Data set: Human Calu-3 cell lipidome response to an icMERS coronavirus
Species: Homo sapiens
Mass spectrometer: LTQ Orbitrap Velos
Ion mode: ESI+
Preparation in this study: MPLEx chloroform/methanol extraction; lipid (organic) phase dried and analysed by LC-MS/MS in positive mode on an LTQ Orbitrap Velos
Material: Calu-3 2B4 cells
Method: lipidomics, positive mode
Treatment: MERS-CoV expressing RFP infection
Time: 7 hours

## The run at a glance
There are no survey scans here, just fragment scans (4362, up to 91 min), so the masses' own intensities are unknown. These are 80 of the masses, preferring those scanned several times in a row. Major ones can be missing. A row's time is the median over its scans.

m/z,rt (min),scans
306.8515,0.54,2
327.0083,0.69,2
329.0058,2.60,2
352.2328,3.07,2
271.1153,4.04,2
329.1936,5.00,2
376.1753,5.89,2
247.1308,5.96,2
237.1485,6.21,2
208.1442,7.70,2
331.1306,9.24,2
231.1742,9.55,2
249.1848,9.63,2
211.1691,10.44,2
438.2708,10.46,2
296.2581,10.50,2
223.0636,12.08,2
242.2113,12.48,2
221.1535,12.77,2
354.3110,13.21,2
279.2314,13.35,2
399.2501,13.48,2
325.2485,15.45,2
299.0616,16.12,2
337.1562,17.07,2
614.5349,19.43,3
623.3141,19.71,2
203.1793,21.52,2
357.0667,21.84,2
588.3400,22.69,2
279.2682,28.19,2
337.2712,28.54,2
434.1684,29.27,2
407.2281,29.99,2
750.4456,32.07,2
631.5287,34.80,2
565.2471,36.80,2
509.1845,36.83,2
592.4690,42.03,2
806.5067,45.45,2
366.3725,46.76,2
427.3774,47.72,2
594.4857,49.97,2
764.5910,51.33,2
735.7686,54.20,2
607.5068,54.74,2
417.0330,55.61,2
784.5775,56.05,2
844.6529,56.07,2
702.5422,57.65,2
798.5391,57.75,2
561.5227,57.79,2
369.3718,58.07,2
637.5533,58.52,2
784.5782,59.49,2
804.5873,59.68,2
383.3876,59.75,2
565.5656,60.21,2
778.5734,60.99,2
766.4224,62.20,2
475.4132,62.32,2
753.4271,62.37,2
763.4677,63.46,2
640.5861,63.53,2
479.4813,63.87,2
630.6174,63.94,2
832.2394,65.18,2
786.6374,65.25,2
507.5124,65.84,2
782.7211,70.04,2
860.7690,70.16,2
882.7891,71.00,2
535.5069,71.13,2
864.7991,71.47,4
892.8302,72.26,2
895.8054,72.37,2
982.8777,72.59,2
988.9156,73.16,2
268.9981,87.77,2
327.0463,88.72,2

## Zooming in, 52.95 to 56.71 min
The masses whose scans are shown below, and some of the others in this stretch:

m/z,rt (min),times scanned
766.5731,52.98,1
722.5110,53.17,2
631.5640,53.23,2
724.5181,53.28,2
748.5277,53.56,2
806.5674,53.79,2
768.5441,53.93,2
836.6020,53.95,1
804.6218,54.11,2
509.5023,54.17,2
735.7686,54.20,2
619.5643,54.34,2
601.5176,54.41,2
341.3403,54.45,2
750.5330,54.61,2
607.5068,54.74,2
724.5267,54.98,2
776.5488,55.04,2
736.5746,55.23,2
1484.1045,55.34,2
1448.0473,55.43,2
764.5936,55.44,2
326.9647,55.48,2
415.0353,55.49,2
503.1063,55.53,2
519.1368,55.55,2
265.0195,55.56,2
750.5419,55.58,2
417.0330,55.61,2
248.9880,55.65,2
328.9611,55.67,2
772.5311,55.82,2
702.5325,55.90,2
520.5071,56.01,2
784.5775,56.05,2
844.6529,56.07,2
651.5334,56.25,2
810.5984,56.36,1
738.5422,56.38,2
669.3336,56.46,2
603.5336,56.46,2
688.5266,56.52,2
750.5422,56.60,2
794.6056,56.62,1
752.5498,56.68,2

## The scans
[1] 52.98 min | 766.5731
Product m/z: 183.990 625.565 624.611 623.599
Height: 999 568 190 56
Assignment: Best ion formula, uncertain: C44H81NO7P+. A better scan would help confirm this. Much of the strong signal is not assigned to this ion.

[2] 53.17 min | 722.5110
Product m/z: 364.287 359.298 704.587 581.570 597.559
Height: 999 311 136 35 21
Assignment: Best ion formula, uncertain: C41H73NO7P+. A better scan would help confirm this.

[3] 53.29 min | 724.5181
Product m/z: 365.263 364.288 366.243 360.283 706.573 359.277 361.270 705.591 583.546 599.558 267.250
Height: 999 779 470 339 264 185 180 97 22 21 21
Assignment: Best ion formula, uncertain: C41H73NO7P+. The selected precursor is its M+2 isotope peak.

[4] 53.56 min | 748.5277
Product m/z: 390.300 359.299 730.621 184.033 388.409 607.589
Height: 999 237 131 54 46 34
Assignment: Best ion formula, uncertain: C43H75NO7P+. A better scan would help confirm this. Estimated probability 0.67.
Annotated peaks:
  390.300: C24H40NO3+

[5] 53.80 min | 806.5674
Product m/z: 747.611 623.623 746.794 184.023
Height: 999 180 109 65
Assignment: Best ion formula, uncertain: C46H81NO8P+. Much of the strong signal is not assigned to this ion.

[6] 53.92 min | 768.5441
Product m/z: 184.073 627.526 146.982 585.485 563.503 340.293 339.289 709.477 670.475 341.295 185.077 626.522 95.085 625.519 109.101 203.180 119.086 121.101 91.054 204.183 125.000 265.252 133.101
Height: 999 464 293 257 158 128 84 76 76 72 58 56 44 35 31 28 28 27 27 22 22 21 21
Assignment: Best ion formula, uncertain: C43H77NO8P+. The selected precursor is its M+2 isotope peak. Estimated probability 0.76.

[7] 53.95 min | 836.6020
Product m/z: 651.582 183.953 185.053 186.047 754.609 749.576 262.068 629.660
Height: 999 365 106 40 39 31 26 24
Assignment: Best ion formula, uncertain: C48H85NO8P+. The selected precursor is its M+2 isotope peak. Estimated probability 0.58.

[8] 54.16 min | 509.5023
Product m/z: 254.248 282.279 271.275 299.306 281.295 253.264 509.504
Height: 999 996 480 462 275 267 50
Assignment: Likely N-[2-(tetradecanoylamino)ethyl]hexadecanamide, CCCCCCCCCCCCCCCC(=O)NCCNC(=O)CCCCCCCCCCCCC or a close isomer (C32H64N2O2, [M+H]+). Estimated probability 0.79. Class: Fatty Acyls.
Annotated peaks:
  509.504: C32H65N2O2+ precursor
  299.306: C18H39N2O+
  282.279: C18H36NO+
  281.295: C18H37N2+
  271.275: C16H35N2O+
  254.248: C16H32NO+
  253.264: C16H33N2+

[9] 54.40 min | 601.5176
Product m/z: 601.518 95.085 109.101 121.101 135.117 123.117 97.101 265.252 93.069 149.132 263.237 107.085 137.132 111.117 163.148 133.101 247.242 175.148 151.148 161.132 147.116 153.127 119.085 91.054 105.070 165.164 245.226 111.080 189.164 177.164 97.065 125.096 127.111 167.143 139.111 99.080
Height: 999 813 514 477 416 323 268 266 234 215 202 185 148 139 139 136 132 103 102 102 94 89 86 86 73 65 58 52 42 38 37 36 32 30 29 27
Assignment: Likely formula C39H70O5 ([M+H-H2O]+, ion C39H69O4+). Estimated probability 0.84.
Annotated peaks:
  601.518: C39H69O4+ precursor
  265.252: C18H33O+
  263.237: C18H31O+
  247.242: C18H31+
  245.226: C18H29+
  189.164: C14H21+
  177.164: C13H21+
  175.148: C13H19+
  165.164: C12H21+
  163.148: C12H19+
  161.132: C12H17+
  153.127: C10H17O+
  151.148: C11H19+
  149.132: C11H17+
  147.116: C11H15+
  137.132: C10H17+
  135.117: C10H15+
  133.101: C10H13+
  125.096: C8H13O+
  123.117: C9H15+
  121.101: C9H13+
  119.085: C9H11+
  111.117: C8H15+
  111.080: C7H11O+
  109.101: C8H13+
  107.085: C8H11+
  105.070: C8H9+
  97.101: C7H13+
  97.065: C6H9O+
  95.085: C7H11+
  93.069: C7H9+
  91.054: C7H7+

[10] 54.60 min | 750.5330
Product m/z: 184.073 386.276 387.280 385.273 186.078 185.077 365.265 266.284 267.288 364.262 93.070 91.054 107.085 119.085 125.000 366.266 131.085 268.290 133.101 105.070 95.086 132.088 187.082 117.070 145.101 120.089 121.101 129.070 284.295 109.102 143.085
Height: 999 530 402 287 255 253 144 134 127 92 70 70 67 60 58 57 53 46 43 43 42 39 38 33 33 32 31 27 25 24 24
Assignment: By mass alone: 131.085 C10H11+, 119.085 C9H11+, 107.085 C8H11+, 93.070 C7H9+, 91.054 C7H7+.

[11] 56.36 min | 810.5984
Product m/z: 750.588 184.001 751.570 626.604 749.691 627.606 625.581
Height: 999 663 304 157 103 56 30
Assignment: Best ion formula, uncertain: C46H85NO8P+. A better scan would help confirm this.

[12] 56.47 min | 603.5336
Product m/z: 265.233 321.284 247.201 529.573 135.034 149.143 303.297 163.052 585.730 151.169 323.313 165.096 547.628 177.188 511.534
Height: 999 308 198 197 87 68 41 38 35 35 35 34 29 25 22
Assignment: Best ion formula, uncertain: C39H71O4+. A better scan would help confirm this.

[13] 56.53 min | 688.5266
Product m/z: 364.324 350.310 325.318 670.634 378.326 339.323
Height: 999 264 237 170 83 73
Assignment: Ion formula C38H75NO7P+; adduct and structure open. Estimated probability 0.98. Class: Glycerophospholipids. A better scan would help confirm this.

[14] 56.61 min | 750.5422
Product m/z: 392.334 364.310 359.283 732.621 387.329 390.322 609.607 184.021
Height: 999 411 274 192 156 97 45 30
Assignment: Best ion formula, uncertain: C43H77NO7P+. A better scan would help confirm this.

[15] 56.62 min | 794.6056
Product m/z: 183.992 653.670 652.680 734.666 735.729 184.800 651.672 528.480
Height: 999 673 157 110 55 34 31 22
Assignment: Best ion formula, uncertain: C46H85NO7P+. A better scan would help confirm this. Estimated probability 0.77.
Annotated peaks:
  183.992: C7H5O4P+•

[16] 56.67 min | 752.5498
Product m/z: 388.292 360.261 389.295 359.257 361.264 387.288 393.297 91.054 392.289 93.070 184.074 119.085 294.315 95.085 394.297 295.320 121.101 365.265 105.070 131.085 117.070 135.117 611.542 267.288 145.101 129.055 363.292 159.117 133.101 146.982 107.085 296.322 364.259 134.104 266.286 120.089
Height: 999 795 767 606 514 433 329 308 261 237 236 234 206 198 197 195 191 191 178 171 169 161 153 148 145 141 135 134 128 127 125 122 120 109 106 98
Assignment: By mass alone: 159.117 C12H15+, 145.101 C11H13+, 135.117 C10H15+, 133.101 C10H13+, 131.085 C10H11+, 129.055 C6H9O3+, 121.101 C9H13+, 119.085 C9H11+, 117.070 C9H9+, 107.085 C8H11+, 105.070 C8H9+, 95.085 C7H11+, 93.070 C7H9+, 91.054 C7H7+.

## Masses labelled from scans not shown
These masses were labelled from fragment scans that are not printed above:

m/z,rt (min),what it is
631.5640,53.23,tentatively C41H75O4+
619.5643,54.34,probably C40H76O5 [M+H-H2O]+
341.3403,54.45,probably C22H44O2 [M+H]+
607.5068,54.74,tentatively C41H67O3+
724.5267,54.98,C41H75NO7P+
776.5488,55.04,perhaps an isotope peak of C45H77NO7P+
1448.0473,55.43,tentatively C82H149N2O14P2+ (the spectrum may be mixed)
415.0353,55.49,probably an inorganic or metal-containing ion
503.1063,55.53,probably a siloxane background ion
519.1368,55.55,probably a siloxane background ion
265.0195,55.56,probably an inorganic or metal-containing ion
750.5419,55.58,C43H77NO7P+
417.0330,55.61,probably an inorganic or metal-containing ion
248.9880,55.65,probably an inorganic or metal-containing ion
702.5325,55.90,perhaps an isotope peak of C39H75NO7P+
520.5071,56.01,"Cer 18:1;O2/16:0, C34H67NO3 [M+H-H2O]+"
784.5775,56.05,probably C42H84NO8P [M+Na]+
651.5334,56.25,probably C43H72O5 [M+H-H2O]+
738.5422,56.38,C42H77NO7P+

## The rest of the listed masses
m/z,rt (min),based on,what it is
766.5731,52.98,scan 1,tentatively C44H81NO7P+ (the spectrum may be mixed)
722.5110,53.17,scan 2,tentatively C41H73NO7P+
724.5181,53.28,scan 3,perhaps an isotope peak of C41H73NO7P+
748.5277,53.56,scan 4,tentatively C43H75NO7P+
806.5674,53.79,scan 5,tentatively C46H81NO8P+ (the spectrum may be mixed)
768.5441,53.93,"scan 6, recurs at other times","perhaps an isotope peak of C43H77NO8P+ (perhaps background, or a peak's tail)"
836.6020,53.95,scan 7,perhaps an isotope peak of C48H85NO8P+
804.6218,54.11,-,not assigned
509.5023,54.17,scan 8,"likely N-[2-(tetradecanoylamino)ethyl]hexadecanamide or an isomer, C32H64N2O2 [M+H]+, usually a lab contaminant"
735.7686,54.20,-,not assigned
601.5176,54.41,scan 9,probably C39H70O5 [M+H-H2O]+
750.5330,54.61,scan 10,not assigned
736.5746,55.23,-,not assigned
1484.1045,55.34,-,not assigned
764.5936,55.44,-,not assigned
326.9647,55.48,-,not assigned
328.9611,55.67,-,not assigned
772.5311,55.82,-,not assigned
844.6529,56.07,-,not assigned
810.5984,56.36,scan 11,tentatively C46H85NO8P+
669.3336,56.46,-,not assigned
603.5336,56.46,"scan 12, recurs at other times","tentatively C39H71O4+ (perhaps background, or a peak's tail)"
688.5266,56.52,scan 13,probably C38H75NO7P+
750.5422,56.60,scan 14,tentatively C43H77NO7P+
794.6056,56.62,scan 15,tentatively C46H85NO7P+
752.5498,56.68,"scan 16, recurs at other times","not assigned (perhaps background, or a peak's tail)"